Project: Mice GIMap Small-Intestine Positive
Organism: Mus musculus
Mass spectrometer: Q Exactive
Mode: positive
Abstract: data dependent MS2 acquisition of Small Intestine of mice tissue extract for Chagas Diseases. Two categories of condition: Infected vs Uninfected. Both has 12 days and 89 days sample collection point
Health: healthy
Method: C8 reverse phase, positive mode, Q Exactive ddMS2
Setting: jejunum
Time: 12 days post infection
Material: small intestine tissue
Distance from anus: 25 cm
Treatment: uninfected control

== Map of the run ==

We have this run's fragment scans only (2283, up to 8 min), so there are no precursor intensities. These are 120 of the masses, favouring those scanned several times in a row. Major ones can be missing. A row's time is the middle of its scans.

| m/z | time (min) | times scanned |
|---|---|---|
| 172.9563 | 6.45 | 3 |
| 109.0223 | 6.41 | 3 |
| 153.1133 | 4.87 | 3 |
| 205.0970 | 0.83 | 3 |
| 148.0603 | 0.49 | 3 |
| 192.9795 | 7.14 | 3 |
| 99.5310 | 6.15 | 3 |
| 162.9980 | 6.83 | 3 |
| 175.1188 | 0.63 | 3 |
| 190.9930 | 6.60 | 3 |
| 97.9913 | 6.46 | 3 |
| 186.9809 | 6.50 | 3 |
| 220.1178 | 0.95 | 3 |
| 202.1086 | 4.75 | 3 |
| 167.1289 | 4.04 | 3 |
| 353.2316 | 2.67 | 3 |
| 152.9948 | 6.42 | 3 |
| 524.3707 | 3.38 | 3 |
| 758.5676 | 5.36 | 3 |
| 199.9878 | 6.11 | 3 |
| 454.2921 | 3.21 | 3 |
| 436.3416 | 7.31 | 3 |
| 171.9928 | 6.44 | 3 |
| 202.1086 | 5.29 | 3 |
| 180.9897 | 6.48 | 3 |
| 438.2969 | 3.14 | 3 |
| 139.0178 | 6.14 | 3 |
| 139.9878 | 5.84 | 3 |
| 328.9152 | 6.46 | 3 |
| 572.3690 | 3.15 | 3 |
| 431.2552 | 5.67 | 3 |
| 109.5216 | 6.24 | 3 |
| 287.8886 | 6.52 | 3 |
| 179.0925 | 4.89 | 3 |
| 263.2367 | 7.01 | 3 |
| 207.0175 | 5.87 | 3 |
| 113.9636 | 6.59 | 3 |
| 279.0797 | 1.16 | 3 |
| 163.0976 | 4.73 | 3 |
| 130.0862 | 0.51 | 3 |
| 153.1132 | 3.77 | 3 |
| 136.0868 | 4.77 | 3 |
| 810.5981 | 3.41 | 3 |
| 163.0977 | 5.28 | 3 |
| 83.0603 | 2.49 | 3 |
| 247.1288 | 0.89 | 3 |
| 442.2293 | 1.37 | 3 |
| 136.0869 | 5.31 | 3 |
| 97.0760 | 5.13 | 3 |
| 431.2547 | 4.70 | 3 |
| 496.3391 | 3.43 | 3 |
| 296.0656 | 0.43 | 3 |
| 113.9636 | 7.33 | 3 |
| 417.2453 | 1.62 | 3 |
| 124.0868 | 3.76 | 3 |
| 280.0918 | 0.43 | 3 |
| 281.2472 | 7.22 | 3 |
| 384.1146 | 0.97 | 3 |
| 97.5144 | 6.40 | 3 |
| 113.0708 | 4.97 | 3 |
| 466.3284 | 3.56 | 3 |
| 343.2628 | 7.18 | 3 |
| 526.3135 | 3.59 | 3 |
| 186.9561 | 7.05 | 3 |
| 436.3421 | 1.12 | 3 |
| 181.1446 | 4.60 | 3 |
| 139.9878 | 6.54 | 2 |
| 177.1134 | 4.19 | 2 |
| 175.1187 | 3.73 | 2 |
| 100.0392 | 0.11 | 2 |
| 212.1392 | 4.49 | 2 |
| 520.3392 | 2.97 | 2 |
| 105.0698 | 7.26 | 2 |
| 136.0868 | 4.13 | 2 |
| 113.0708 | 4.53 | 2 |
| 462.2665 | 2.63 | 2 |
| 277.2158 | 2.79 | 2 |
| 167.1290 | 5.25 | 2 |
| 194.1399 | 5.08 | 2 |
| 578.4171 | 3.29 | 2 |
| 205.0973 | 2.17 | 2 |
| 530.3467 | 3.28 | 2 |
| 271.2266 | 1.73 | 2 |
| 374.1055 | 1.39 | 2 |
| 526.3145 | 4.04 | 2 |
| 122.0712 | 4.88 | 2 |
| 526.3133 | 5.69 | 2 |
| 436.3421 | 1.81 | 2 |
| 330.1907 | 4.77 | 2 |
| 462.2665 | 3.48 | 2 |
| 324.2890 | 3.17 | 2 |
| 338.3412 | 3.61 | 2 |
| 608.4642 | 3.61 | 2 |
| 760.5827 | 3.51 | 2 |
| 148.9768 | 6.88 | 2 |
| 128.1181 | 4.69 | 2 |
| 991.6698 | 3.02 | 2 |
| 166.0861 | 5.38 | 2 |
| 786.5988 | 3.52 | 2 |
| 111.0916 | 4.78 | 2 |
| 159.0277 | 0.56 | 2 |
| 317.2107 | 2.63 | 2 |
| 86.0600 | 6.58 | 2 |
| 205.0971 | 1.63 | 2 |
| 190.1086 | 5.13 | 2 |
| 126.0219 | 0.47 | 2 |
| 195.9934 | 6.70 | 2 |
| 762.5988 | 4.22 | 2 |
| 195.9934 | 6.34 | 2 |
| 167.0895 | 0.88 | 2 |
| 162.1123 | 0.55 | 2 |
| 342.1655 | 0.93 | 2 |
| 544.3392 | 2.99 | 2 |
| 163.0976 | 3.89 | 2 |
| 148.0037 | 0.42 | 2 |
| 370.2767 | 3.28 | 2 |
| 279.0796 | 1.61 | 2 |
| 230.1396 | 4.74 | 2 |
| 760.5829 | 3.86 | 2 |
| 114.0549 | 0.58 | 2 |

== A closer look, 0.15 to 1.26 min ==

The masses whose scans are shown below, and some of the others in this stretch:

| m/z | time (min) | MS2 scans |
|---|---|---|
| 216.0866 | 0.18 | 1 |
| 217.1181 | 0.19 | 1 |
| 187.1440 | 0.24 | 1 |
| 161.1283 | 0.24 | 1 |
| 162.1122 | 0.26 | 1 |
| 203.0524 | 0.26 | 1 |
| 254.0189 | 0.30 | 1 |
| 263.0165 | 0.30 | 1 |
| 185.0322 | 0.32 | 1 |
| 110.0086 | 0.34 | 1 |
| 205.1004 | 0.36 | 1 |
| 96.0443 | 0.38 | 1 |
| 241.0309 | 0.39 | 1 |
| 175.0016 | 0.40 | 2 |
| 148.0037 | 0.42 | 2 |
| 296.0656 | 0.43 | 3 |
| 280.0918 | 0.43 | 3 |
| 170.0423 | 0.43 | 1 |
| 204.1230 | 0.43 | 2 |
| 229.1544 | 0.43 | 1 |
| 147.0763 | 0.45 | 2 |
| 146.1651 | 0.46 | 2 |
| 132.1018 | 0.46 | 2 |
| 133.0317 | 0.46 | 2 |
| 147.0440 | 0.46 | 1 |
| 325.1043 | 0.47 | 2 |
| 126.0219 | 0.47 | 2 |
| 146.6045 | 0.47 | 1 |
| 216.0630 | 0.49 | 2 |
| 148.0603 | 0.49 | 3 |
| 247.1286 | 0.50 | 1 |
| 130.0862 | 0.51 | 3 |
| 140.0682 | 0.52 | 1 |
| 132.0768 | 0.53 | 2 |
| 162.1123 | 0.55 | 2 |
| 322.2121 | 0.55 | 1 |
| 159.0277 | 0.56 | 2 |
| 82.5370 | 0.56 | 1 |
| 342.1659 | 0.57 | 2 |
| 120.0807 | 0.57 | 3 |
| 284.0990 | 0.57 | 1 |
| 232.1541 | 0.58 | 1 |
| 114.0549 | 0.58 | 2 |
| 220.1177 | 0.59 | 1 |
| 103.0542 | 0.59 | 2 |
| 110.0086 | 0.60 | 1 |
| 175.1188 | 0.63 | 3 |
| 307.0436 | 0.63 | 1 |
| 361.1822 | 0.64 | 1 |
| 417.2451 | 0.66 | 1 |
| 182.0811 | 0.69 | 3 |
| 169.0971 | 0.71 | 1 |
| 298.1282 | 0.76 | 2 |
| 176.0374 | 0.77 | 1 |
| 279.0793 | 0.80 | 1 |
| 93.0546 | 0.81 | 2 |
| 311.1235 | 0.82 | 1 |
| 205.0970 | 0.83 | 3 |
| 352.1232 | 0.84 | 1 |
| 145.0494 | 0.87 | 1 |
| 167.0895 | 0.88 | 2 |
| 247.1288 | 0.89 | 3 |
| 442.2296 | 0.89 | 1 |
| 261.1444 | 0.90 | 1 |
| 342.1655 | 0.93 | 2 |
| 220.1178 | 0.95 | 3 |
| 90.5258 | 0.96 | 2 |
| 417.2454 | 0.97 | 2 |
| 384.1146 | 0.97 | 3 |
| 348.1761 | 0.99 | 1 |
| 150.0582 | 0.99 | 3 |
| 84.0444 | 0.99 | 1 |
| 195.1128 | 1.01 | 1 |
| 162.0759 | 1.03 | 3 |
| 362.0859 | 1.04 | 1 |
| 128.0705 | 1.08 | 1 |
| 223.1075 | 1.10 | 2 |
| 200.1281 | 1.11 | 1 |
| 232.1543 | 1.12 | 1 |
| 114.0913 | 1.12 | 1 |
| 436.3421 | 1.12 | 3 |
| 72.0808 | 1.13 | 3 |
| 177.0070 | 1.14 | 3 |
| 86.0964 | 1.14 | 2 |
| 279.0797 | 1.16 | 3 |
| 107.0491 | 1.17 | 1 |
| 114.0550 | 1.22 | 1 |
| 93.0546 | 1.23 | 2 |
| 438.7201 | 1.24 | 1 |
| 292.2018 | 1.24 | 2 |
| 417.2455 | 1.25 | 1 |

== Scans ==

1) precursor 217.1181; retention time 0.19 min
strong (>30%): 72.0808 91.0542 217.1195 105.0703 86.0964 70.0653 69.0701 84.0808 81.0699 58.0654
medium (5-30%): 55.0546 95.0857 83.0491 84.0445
The ion is C9H17N2O4+.
Peaks:
55.0546: C4H7+ (loss of C5H10N2O4)
58.0654: C3H8N+ (loss of C6H9NO4)
69.0701: C5H9+ (loss of C4H8N2O4)
70.0653: C4H8N+ (loss of C5H9NO4)
72.0808: C4H10N+ (loss of C5H7NO4)
81.0699: C6H9+ (loss of C3H8N2O4)
83.0491: C5H7O+ (loss of C4H10N2O3)
84.0445: C4H6NO+ (loss of C5H11NO3)
84.0808: C5H10N+ (loss of C4H7NO4)
86.0964: C5H12N+ (loss of C4H5NO4)
91.0542: C7H7+
95.0857: C7H11+ (loss of C2H6N2O4)
105.0703: C8H9+
217.1195: precursor

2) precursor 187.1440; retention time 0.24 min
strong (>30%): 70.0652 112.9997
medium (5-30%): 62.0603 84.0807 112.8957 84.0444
The ion is C9H19N2O2+.
Peaks:
62.0603: C2H8NO+ (loss of C7H11NO)
70.0652: C4H8N+ (loss of C5H11NO2)
84.0444: C4H6NO+ (loss of C5H13NO)
84.0807: C5H10N+ (loss of C4H9NO2)

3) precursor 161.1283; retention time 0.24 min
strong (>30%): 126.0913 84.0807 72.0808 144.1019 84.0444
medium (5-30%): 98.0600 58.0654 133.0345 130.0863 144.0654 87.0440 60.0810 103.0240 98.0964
The ion is C7H17N2O2+.
Peaks:
58.0654: C3H8N+ (loss of C4H9NO2)
60.0810: C3H10N+ (loss of C4H7NO2)
72.0808: C4H10N+ (loss of C3H7NO2)
84.0444: C4H6NO+
84.0807: C5H10N+ (loss of C2H7NO2)
87.0440: C4H7O2+ (loss of C3H10N2)
98.0600: C5H8NO+
98.0964: C6H12N+ (loss of CH5NO2)
126.0913: C7H12NO+ (loss of H2O + NH3)
130.0863: C6H12NO2+ (loss of CH5N)
144.1019: C7H14NO2+ (loss of NH3)

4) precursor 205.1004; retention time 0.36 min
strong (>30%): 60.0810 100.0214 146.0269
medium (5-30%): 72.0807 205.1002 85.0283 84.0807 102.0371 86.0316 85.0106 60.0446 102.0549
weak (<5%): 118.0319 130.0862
Ion formula probably C8H17N2O2S+. Likely class: Carboxylic acids and derivatives.
Structure candidates for C8H17N2O2S [M]+, most likely first:
C[N+](C)(C)CC1NC(C(=O)O)CS1 (in silico) 0.17
something else 0.83
Peaks:
60.0446: C2H6NO+ (loss of C6H11NOS)
60.0810: C3H10N+ (loss of C5H7NO2S)
72.0807: C4H10N+ (loss of C4H7NO2S)
84.0807: C5H10N+ (loss of C3H7NO2S)
85.0106: C4H5S+ (loss of C4H12N2O2)
85.0283: C4H5O2+ (loss of C4H12N2S)
100.0214: C4H6NS+ (loss of C4H11NO2)
102.0371: C4H8NS+ (loss of C4H9NO2)
102.0549: C4H8NO2+ (loss of C4H9NS)
118.0319: C4H8NOS+ (loss of C4H9NO)
130.0862: C6H12NO2+ (loss of C2H5NS)
146.0269: C5H8NO2S+ (loss of C3H9N)
205.1002: precursor

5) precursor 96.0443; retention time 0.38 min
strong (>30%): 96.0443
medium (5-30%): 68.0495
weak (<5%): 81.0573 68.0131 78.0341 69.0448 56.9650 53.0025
The ion is C5H6NO+.
Peaks:
53.0025: C3HO+ (loss of C2H5N)
68.0131: C3H2NO+ (loss of C2H4)
68.0495: C4H6N+ (loss of CO)
78.0341: C5H4N+ (loss of H2O)
96.0443: precursor

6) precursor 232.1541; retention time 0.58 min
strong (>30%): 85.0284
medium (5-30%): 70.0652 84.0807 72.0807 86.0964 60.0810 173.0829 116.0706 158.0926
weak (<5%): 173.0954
The ion is C11H22NO4+. Likely class: Fatty Acyls.
Peaks:
60.0810: C3H10N+ (loss of C8H12O4)
70.0652: C4H8N+ (loss of C7H14O4)
72.0807: C4H10N+ (loss of C7H12O4)
84.0807: C5H10N+ (loss of C6H12O4)
85.0284: C4H5O2+ (loss of C7H17NO2)
86.0964: C5H12N+ (loss of C6H10O4)
116.0706: C5H10NO2+ (loss of C6H12O2)

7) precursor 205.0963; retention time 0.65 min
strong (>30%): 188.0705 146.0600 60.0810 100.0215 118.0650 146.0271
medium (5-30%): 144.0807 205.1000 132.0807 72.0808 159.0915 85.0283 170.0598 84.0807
The ion is C11H13N2O2+. May be an in-source fragment.
Peaks:
84.0807: C5H10N+ (loss of C6H3NO2)
85.0283: C4H5O2+ (loss of C7H8N2)
118.0650: C8H8N+ (loss of C3H5NO2)
132.0807: C9H10N+ (loss of C2H3NO2)
144.0807: C10H10N+ (loss of CH3NO2)
146.0600: C9H8NO+ (loss of C2H5NO)
159.0915: C10H11N2+ (loss of CH2O2)
170.0598: C11H8NO+ (loss of H2O + NH3)
188.0705: C11H10NO2+ (loss of NH3)

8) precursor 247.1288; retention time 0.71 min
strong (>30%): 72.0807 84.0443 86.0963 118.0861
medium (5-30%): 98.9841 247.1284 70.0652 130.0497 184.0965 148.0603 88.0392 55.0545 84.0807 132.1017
The ion is C10H19N2O5+. Likely class: Carboxylic acids and derivatives.
Peaks:
55.0545: C4H7+ (loss of C6H12N2O5)
70.0652: C4H8N+ (loss of C6H11NO5)
72.0807: C4H10N+ (loss of C6H9NO5)
84.0443: C4H6NO+ (loss of C6H13NO4)
84.0807: C5H10N+ (loss of C5H9NO5)
86.0963: C5H12N+ (loss of C5H7NO5)
88.0392: C3H6NO2+ (loss of C7H13NO3)
118.0861: C5H12NO2+ (loss of C5H7NO3)
130.0497: C5H8NO3+ (loss of C5H11NO2)
132.1017: C6H14NO2+ (loss of C4H5NO3)
148.0603: C5H10NO4+ (loss of C5H9NO)
184.0965: C9H14NO3+ (loss of CH5NO2)
247.1284: precursor

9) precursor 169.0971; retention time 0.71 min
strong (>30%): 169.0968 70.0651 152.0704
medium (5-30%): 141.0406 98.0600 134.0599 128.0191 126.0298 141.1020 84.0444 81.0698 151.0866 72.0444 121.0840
Likely formula C8H12N2O2 ([M+H]+, ion C8H13N2O2+).
Structure candidates for C8H12N2O2 [M+H]+, most likely first:
Cyclo(-Ala-Pro), CC1N=C(O)C2CCCN2C1=O 0.45
N-prop-2-enoylpyrrolidine-2-carboxamide, C=CC(=O)NC(=O)C1CCCN1 0.03
something else 0.52
Peaks:
70.0651: C4H8N+ (loss of C4H5NO2)
72.0444: C3H6NO+ (loss of C5H7NO)
81.0698: C6H9+ (loss of C2H4N2O2)
84.0444: C4H6NO+ (loss of C4H7NO)
98.0600: C5H8NO+ (loss of C3H5NO)
134.0599: C8H8NO+ (loss of H2O + NH3)
141.1020: C7H13N2O+ (loss of CO)
151.0866: C8H11N2O+ (loss of H2O)
152.0704: C8H10NO2+ (loss of NH3)
169.0968: precursor

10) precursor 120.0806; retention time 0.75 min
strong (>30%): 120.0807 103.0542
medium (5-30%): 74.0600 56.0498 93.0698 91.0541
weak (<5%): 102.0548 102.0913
The ion is C8H10N+.
Peaks:
56.0498: C3H6N+ (loss of C5H4)
91.0541: C7H7+ (loss of CH3N)
93.0698: C7H9+ (loss of HCN)
103.0542: C8H7+ (loss of NH3)
120.0807: precursor

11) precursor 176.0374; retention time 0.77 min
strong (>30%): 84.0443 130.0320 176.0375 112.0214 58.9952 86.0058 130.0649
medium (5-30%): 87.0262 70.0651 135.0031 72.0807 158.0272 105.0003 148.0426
The ion is C6H10NO3S+. Likely class: Carboxylic acids and derivatives.
Peaks:
58.9952: C2H3S+ (loss of C4H7NO3)
70.0651: C4H8N+ (loss of C2H2O3S)
72.0807: C4H10N+ (loss of C2O3S)
84.0443: C4H6NO+ (loss of C2H4O2S)
86.0058: C3H4NS+ (loss of C3H6O3)
87.0262: C4H7S+ (loss of C2H3NO3)
105.0003: C3H5O2S+ (loss of C3H5NO)
112.0214: C5H6NS+ (loss of CH2O2 + H2O)
130.0320: C5H8NOS+ (loss of CH2O2)
148.0426: C5H10NO2S+ (loss of CO)
158.0272: C6H8NO2S+ (loss of H2O)
176.0375: precursor

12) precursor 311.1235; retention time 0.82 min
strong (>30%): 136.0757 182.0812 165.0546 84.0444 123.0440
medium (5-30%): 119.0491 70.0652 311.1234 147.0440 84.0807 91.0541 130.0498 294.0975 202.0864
C14H18N2O6, seen as [M+H]+. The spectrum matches Glutamyltyrosine, NC(CCC(=O)NC(Cc1ccc(O)cc1)C(=O)O)C(=O)O (MSI level 2). Belongs to Carboxylic acids and derivatives.
Peaks:
84.0444: C4H6NO+
91.0541: C7H7+ benzyl/tropylium
119.0491: C8H7O+ (loss of C6H12N2O5)
123.0440: C7H7O2+ (loss of C7H12N2O4)
130.0498: C5H8NO3+ from *C(=O)CCC(N)C(=O)O
136.0757: C8H10NO+ tyrosine immonium
147.0440: C9H7O2+ (loss of C5H12N2O4)
165.0546: C9H9O3+ from *C(Cc1ccc(O)cc1)C(=O)O
182.0812: C9H12NO3+ from *NC(Cc1ccc(O)cc1)C(=O)O
202.0864: C12H12NO2+ (loss of C2H7NO4)
294.0975: C14H16NO6+ (loss of NH3)
311.1234: precursor

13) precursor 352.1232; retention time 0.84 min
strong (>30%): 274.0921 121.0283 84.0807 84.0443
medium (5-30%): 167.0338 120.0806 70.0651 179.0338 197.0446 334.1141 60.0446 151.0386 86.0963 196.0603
Likely formula C13H21NO10 ([M+H]+, ion C13H22NO10+). Likely class: Organooxygen compounds.
Structure candidates for C13H21NO10 [M+H]+, most likely first:
N-Acetyl-9-O-acetylneuraminic acid, CC(=O)NC1C(O)CC(O)(C(=O)O)OC1C(O)C(O)COC(C)=O 0.25
CC(=O)NC1C(OC(C)=O)CC(O)(C(=O)O)OC1C(O)C(O)CO 0.11
7-O-Acetyl-N-acetylneuraminic acid, CC(=O)NC1C(O)CC(O)(C(=O)O)OC1C(OC(C)=O)C(O)CO 0.11
CC(=O)NC1C(O)CC(O)(C(=O)O)OC1C(O)C(CO)OC(C)=O 0.04
CC(=O)NC(C(O)CC(=O)C(=O)O)C(O)C(O)C(O)COC(C)=O 0.04
something else 0.45
Peaks:
60.0446: C2H6NO+
70.0651: C4H8N+
84.0443: C4H6NO+
84.0807: C5H10N+
86.0963: C5H12N+
120.0806: C8H10N+
121.0283: C7H5O2+
151.0386: C8H7O3+
167.0338: C8H7O4+
179.0338: C9H7O4+
274.0921: C11H16NO7+ (loss of C2H6O3)
334.1141: C13H20NO9+ (loss of H2O)

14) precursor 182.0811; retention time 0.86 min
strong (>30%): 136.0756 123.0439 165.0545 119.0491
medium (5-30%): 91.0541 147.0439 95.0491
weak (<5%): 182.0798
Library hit: Tyrosine; C9H11NO3; [M+H]+; NC(Cc1ccc(O)cc1)C(=O)O. (Carboxylic acids and derivatives).
Peaks:
91.0541: C7H7+ (loss of C2H5NO3)
95.0491: C6H7O+ (loss of C3H5NO2)
119.0491: C8H7O+ (loss of CH5NO2)
123.0439: C7H7O2+ (loss of C2H5NO)
136.0756: C8H10NO+ (loss of CH2O2)
147.0439: C9H7O2+ (loss of H2O + NH3)
165.0545: C9H9O3+ (loss of NH3)
182.0798: precursor

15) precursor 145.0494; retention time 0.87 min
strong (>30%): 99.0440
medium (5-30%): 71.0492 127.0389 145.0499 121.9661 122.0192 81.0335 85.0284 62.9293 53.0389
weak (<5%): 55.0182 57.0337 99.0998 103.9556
The ion is C6H9O4+.
Peaks:
53.0389: C4H5+ (loss of C2H4O4)
55.0182: C3H3O+ (loss of C3H6O3)
57.0337: C3H5O+ (loss of C3H4O3)
71.0492: C4H7O+ (loss of C2H2O3)
81.0335: C5H5O+ (loss of CH2O2 + H2O)
85.0284: C4H5O2+ (loss of C2H4O2)
99.0440: C5H7O2+ (loss of CH2O2)
127.0389: C6H7O3+ (loss of H2O)
145.0499: precursor

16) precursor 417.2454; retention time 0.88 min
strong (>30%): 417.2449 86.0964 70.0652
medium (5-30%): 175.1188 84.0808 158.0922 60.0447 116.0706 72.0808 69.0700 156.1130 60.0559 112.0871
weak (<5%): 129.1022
Likely formula C17H32N6O6 ([M+H]+, ion C17H33N6O6+). Likely class: Polypeptides.
Peaks:
60.0447: C2H6NO+
69.0700: C5H9+
70.0652: C4H8N+
72.0808: C4H10N+
84.0808: C5H10N+
86.0964: C5H12N+
112.0871: C5H10N3+
116.0706: C5H10NO2+
129.1022: C6H13N2O+
156.1130: C7H14N3O+
158.0922: C6H12N3O2+
175.1188: C6H15N4O2+
417.2449: precursor

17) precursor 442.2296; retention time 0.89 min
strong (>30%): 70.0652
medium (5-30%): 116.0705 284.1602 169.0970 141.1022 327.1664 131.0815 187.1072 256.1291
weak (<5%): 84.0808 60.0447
Likely formula C19H31N5O7 ([M+H]+, ion C19H32N5O7+). Likely class: Polypeptides.
Structure candidates for C19H31N5O7 [M+H]+, most likely first:
CC(NC(=O)C1CCCN1C(=O)C(C)NC(=O)C(N)CO)C(=O)N1CCCC1C(=O)O (in silico) 0.18
something else 0.82
Peaks:
60.0447: C2H6NO+
70.0652: C4H8N+
84.0808: C5H10N+
116.0705: C5H10NO2+
131.0815: C5H11N2O2+
141.1022: C7H13N2O+
169.0970: C8H13N2O2+
187.1072: C8H15N2O3+
256.1291: C11H18N3O4+ (loss of C8H14N2O3)
284.1602: C13H22N3O4+ (loss of C6H10N2O3)
327.1664: C14H23N4O5+ (loss of C5H9NO2)

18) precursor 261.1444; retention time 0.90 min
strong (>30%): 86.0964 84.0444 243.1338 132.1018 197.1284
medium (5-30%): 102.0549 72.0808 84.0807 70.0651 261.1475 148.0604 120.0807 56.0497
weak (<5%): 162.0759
Likely formula C11H20N2O5 ([M+H]+, ion C11H21N2O5+). Likely class: Carboxylic acids and derivatives.
Structure candidates for C11H20N2O5 [M+H]+, most likely first:
Glu-Leu, CC(C)CC(NC(=O)C(N)CCC(=O)O)C(=O)O 0.19
glutamylisoleucine, CCC(C)C(NC(=O)C(N)CCC(=O)O)C(=O)O 0.10
something else 0.71
Peaks:
56.0497: C3H6N+
70.0651: C4H8N+ (loss of C7H13NO5)
72.0808: C4H10N+ (loss of C7H11NO5)
84.0444: C4H6NO+ (loss of C7H15NO4)
84.0807: C5H10N+ (loss of C6H11NO5)
86.0964: C5H12N+ (loss of C6H9NO5)
102.0549: C4H8NO2+ (loss of C7H13NO3)
120.0807: C8H10N+
132.1018: C6H14NO2+ (loss of C5H7NO3)
148.0604: C5H10NO4+ (loss of C6H11NO)
162.0759: C6H12NO4+ (loss of C5H9NO)
197.1284: C10H17N2O2+ (loss of CH2O2 + H2O)
243.1338: C11H19N2O4+ (loss of H2O)

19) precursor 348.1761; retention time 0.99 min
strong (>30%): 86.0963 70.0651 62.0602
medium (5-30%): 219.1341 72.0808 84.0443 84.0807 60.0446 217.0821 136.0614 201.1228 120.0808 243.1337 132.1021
Likely formula C14H25N3O7 ([M+H]+, ion C14H26N3O7+).
Peaks:
60.0446: C2H6NO+
62.0602: C2H8NO+
70.0651: C4H8N+
72.0808: C4H10N+
84.0443: C4H6NO+
84.0807: C5H10N+
86.0963: C5H12N+
120.0808: C8H10N+
132.1021: C6H14NO2+
201.1228: C9H17N2O3+ (loss of C5H9NO4)
217.0821: C8H13N2O5+ (loss of C6H13NO2)
219.1341: C9H19N2O4+ (loss of C5H7NO3)
243.1337: C11H19N2O4+ (loss of C3H7NO3)

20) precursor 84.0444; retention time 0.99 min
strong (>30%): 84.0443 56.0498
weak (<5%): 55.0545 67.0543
The ion is C4H6NO+. May be an in-source fragment.
Peaks:
56.0498: C3H6N+ (loss of CO)
84.0443: precursor

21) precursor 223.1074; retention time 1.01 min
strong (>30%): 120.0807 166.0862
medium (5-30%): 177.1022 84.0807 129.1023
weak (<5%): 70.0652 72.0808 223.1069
Level 3: C11H14N2O3 | [M+H]+ | Glycyl-L-phenylalanine or isomer | NCC(=O)NC(Cc1ccccc1)C(=O)O. (Organic acids and derivatives > Carboxylic acids and derivatives).
Peaks:
70.0652: C4H8N+ (loss of C7H7NO3)
72.0808: C4H10N+ (loss of C7H5NO3)
84.0807: C5H10N+ (loss of C6H5NO3)
120.0807: C8H10N+ (loss of C3H5NO3)
166.0862: C9H12NO2+ (loss of C2H3NO)
177.1022: C10H13N2O+ (loss of CH2O2)
223.1069: precursor

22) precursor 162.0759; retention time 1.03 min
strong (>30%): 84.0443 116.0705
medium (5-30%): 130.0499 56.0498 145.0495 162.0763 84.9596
Glutamic acid gamma methyl ester, C6H11NO4, [M+H]+, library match (level 2). SMILES COC(=O)CCC(N)C(=O)O.
Peaks:
56.0498: C3H6N+ (loss of C3H6O4)
84.0443: C4H6NO+ (loss of C2H6O3)
116.0705: C5H10NO2+ (loss of CH2O2)
130.0499: C5H8NO3+ (loss of CH4O)
145.0495: C6H9O4+ (loss of NH3)
162.0763: precursor

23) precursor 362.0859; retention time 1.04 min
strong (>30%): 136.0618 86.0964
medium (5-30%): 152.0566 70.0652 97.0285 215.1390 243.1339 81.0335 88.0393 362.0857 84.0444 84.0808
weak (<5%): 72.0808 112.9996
Likely formula C11H16N5O7P ([M+H]+, ion C11H17N5O7P+).
Structure candidates for C11H16N5O7P [M+H]+, most likely first:
COP(=O)(O)OCC1OC(n2cnc3c(N)ncnc32)C(O)C1O 0.47
COP(=O)(O)OC1C(CO)OC(n2cnc3c(N)ncnc32)C1O 0.03
something else 0.50
Peaks:
70.0652: C4H8N+
72.0808: C4H10N+
81.0335: C5H5O+
84.0444: C4H6NO+
84.0808: C5H10N+
86.0964: C5H12N+
88.0393: C3H6NO2+
97.0285: C5H5O2+
112.9996: CH6O4P+
136.0618: C5H6N5+
152.0566: C5H6N5O+
362.0857: precursor

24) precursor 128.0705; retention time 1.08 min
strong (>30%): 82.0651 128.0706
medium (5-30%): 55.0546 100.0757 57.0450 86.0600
The ion is C6H10NO2+.
Peaks:
55.0546: C4H7+ (loss of C2H3NO2)
82.0651: C5H8N+ (loss of CH2O2)
86.0600: C4H8NO+ (loss of C2H2O)
100.0757: C5H10NO+ (loss of CO)
128.0706: precursor

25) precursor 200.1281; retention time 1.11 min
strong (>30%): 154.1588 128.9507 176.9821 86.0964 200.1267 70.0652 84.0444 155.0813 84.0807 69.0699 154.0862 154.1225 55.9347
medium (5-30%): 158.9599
The ion is C10H18NO3+. A better scan would help confirm this.
Peaks:
69.0699: C5H9+ (loss of C5H9NO3)
70.0652: C4H8N+ (loss of C6H10O3)
84.0444: C4H6NO+ (loss of C6H12O2)
84.0807: C5H10N+ (loss of C5H8O3)
86.0964: C5H12N+ (loss of C5H6O3)
154.0862: C8H12NO2+ (loss of C2H6O)
154.1225: C9H16NO+ (loss of CH2O2)
200.1267: precursor

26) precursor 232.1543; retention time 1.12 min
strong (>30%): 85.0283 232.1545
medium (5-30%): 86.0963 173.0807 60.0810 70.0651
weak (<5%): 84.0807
Level 3: CAR 4:0 | C11H21NO4 | [M+H]+.
Peaks:
60.0810: C3H10N+ (loss of C8H12O4)
70.0651: C4H8N+ (loss of C7H14O4)
84.0807: C5H10N+ (loss of C6H12O4)
85.0283: C4H5O2+ (loss of C7H17NO2)
86.0963: C5H12N+ (loss of C6H10O4)
173.0807: C8H13O4+ (loss of C3H9N)
232.1545: precursor

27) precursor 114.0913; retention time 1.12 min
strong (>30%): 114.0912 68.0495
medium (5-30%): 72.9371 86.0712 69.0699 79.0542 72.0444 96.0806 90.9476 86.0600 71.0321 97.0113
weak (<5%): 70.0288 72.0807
The ion is C6H12NO+. May be an in-source fragment.
Peaks:
68.0495: C4H6N+ (loss of C2H6O)
69.0699: C5H9+ (loss of CH3NO)
70.0288: C3H4NO+ (loss of C3H8)
72.0444: C3H6NO+ (loss of C3H6)
72.0807: C4H10N+ (loss of C2H2O)
79.0542: C6H7+ (loss of H2O + NH3)
86.0600: C4H8NO+ (loss of C2H4)
96.0806: C6H10N+ (loss of H2O)
114.0912: precursor

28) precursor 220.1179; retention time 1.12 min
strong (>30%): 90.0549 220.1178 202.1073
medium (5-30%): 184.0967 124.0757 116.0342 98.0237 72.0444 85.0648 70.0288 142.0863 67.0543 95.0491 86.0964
Putatively pantothenic acid (C9H17NO5, [M+H]+): CC(C)(CO)C(O)C(=O)NCCC(=O)O. (Organooxygen compounds).
Peaks:
67.0543: C5H7+ (loss of C4H11NO5)
70.0288: C3H4NO+ (loss of C6H14O4)
72.0444: C3H6NO+ (loss of C6H12O4)
85.0648: C5H9O+ (loss of C4H9NO4)
86.0964: C5H12N+ (loss of C4H6O5)
90.0549: C3H8NO2+ (loss of C6H10O3)
95.0491: C6H7O+
98.0237: C4H4NO2+
116.0342: C4H6NO3+ from *C(=O)NCCC(=O)O
124.0757: C7H10NO+
142.0863: C7H12NO2+ (loss of C2H6O3)
184.0967: C9H14NO3+ (loss of 2 H2O)
202.1073: C9H16NO4+ (loss of H2O)
220.1178: precursor

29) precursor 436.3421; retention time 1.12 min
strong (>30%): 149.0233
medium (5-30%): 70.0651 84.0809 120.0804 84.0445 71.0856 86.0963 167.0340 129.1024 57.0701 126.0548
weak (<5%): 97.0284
The ion is C26H46NO4+. Likely class: Benzene and substituted derivatives.
Peaks:
57.0701: C4H9+
71.0856: C5H11+
97.0284: C5H5O2+
149.0233: C8H5O3+
167.0340: C8H7O4+

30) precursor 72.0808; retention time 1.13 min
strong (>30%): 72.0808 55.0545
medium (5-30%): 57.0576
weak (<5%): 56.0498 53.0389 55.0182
The ion is C4H10N+. May be an in-source fragment.
Peaks:
55.0545: C4H7+ (loss of NH3)
56.0498: C3H6N+ (loss of CH4)
72.0808: precursor

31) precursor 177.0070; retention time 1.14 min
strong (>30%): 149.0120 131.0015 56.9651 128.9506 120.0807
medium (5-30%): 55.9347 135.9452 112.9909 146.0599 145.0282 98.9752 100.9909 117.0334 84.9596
Reads as inorganic or metal-containing ion.

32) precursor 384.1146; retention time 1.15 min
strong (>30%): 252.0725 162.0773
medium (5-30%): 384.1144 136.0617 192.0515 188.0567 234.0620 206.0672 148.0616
[M+H]+ of S-N6-succinyladenosine (C14H17N5O8); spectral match. O=C(O)CC(Nc1ncnc2c1ncn2C1OC(CO)C(O)C1O)C(=O)O. Belongs to Purine nucleosides.
Peaks:
136.0617: C5H6N5+ protonated adenine
148.0616: C6H6N5+
162.0773: C7H8N5+
188.0567: C8H6N5O+ (loss of C6H12O7)
192.0515: C7H6N5O2+ (loss of C7H12O6)
206.0672: C8H8N5O2+ (loss of C6H10O6)
234.0620: C9H8N5O3+ (loss of C5H10O5)
252.0725: C9H10N5O4+ from *n1cnc2c(NC(CC(=O)O)C(=O)O)ncnc21
384.1144: precursor

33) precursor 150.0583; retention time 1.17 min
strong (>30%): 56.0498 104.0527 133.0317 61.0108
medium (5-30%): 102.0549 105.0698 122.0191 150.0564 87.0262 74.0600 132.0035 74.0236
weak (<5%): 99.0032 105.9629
[M+H]+ of Methionine (C5H11NO2S); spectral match. CSCCC(N)C(=O)O. Class: Organic acids and derivatives > Carboxylic acids and derivatives.
Peaks:
56.0498: C3H6N+ (loss of C2H6O2S)
61.0108: C2H5S+ (loss of C3H7NO2)
74.0236: C2H4NO2+ (loss of C3H8S)
74.0600: C3H8NO+ (loss of C2H4OS)
87.0262: C4H7S+ (loss of CH5NO2)
102.0549: C4H8NO2+ (loss of CH4S)
104.0527: C4H10NS+ (loss of CH2O2)
133.0317: C5H9O2S+ (loss of NH3)

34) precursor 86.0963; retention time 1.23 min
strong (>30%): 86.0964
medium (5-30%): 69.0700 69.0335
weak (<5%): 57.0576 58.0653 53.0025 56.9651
Likely formula C5H11N ([M+H]+, ion C5H12N+).
Structure candidates for C5H11N [M+H]+, most likely first:
pentan-2-imine, CCCC(C)=N 0.05
Piperidine, C1CCNCC1 0.05
something else 0.90
Peaks:
58.0653: C3H8N+ (loss of C2H4)
69.0700: C5H9+ (loss of NH3)
86.0964: precursor

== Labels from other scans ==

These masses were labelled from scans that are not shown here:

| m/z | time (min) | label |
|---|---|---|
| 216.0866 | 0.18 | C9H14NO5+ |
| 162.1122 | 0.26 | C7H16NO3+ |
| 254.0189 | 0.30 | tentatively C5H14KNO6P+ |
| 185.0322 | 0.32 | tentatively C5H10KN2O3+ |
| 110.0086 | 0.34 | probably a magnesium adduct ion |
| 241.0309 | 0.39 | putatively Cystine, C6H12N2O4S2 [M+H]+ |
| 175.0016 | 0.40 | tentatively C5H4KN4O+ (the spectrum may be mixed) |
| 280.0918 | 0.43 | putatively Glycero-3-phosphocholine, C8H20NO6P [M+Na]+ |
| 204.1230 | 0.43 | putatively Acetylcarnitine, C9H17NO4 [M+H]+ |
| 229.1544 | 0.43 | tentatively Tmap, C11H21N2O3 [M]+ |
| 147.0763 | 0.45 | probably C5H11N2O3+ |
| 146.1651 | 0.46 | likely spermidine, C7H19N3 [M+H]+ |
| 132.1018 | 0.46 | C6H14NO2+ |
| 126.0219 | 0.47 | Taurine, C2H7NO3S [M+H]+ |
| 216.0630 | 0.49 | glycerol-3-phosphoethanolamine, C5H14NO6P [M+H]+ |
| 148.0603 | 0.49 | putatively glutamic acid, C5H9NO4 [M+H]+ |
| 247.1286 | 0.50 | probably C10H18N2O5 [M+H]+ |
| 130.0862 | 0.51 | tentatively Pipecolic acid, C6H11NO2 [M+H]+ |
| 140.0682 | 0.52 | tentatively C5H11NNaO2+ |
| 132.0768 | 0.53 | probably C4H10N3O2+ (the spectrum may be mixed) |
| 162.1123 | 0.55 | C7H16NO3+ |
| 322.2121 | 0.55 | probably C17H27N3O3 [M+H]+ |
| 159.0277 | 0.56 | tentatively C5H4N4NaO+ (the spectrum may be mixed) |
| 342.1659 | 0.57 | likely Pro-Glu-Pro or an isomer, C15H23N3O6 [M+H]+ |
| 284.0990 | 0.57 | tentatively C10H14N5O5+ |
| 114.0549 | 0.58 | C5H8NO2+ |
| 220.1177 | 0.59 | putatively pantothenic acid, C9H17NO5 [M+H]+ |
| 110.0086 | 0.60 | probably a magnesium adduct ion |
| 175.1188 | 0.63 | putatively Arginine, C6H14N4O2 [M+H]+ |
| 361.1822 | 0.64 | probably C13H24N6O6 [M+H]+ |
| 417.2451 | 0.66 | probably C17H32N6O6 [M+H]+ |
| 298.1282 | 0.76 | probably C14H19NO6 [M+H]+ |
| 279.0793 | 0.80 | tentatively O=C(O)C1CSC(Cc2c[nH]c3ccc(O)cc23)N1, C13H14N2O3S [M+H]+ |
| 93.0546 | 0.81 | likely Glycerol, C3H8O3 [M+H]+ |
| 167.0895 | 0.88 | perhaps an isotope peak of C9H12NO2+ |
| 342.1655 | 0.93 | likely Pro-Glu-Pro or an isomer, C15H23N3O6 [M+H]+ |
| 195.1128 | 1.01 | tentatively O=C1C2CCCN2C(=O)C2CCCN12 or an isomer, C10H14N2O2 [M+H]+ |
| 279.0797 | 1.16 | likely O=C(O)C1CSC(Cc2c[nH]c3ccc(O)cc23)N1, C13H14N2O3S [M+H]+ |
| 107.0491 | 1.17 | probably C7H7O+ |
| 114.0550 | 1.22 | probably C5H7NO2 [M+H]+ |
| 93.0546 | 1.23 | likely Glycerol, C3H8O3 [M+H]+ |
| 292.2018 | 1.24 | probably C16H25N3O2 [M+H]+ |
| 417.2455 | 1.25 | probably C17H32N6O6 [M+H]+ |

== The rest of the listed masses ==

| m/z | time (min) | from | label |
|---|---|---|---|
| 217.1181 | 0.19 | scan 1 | C9H17N2O4+ |
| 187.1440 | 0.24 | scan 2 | C9H19N2O2+ |
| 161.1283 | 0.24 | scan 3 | C7H17N2O2+ |
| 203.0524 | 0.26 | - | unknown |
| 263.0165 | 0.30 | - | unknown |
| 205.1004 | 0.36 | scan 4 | tentatively C8H17N2O2S+ |
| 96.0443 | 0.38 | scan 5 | C5H6NO+ |
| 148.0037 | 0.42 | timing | probably [M+Na]+ of the molecule that gives 126.0219 (Taurine) |
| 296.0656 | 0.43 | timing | probably [M+K]+ of the molecule that gives 280.0918 (putatively Glycero-3-phosphocholine) |
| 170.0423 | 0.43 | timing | probably [M+Na]+ of the molecule that gives 148.0603 (putatively glutamic acid) |
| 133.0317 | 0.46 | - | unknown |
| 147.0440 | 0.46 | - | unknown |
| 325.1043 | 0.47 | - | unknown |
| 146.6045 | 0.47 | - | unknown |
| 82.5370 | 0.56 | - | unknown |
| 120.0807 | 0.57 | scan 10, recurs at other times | C8H10N+ (perhaps background, or a peak's tail) |
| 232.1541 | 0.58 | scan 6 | C11H22NO4+ |
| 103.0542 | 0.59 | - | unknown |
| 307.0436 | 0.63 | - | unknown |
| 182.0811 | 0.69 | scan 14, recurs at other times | putatively Tyrosine, C9H11NO3 [M+H]+ (perhaps background, or a peak's tail) |
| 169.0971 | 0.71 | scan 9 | probably C8H12N2O2 [M+H]+ |
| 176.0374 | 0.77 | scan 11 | C6H10NO3S+ |
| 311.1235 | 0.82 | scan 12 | putatively Glutamyltyrosine, C14H18N2O6 [M+H]+ |
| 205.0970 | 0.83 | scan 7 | C11H13N2O2+ |
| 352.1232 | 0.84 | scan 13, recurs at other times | probably C13H21NO10 [M+H]+ (perhaps background, or a peak's tail) |
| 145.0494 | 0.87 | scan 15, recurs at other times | C6H9O4+ (perhaps background, or a peak's tail) |
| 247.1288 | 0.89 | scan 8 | C10H19N2O5+ |
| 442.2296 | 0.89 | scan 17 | probably C19H31N5O7 [M+H]+ |
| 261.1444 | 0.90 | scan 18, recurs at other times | probably C11H20N2O5 [M+H]+ (perhaps background, or a peak's tail) |
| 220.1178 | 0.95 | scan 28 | putatively pantothenic acid, C9H17NO5 [M+H]+ |
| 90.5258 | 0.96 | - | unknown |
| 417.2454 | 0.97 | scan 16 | probably C17H32N6O6 [M+H]+ |
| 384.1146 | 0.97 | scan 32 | putatively S-N6-succinyladenosine, C14H17N5O8 [M+H]+ |
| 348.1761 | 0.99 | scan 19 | probably C14H25N3O7 [M+H]+ |
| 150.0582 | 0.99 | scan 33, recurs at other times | putatively Methionine, C5H11NO2S [M+H]+ (perhaps background, or a peak's tail) |
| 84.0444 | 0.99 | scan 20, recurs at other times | C4H6NO+ (perhaps background, or a peak's tail) |
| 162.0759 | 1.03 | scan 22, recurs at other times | putatively Glutamic acid gamma methyl ester, C6H11NO4 [M+H]+ (perhaps background, or a peak's tail) |
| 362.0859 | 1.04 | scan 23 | probably C11H16N5O7P [M+H]+ |
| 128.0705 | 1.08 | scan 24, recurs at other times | C6H10NO2+ (perhaps background, or a peak's tail) |
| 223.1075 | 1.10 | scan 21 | tentatively Glycyl-L-phenylalanine or an isomer, C11H14N2O3 [M+H]+ |
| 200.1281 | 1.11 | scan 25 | probably C10H18NO3+ |
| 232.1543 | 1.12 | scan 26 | CAR 4:0, C11H21NO4 [M+H]+ |
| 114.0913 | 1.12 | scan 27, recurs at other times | C6H12NO+ (perhaps background, or a peak's tail) |
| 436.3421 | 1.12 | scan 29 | C26H46NO4+ |
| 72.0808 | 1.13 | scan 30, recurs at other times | C4H10N+ (perhaps background, or a peak's tail) |
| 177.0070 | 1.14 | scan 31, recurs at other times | probably an inorganic or metal-containing ion (perhaps background, or a peak's tail) |
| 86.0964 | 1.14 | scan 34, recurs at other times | probably C5H11N [M+H]+ (perhaps background, or a peak's tail) |
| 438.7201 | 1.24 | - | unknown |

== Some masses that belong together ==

- At 0.43 min, 2 masses probably come from one molecule, putatively Glycero-3-phosphocholine (C8H20NO6P): 280.0918 [M+Na]+ and 296.0656 [M+K]+.
- At 0.47 min, 2 masses probably come from one molecule, Taurine (C2H7NO3S): 126.0219 [M+H]+ and 148.0037 [M+Na]+.
- At 0.49 min, 2 masses probably come from one molecule, putatively glutamic acid (C5H9NO4): 148.0603 [M+H]+ and 170.0423 [M+Na]+.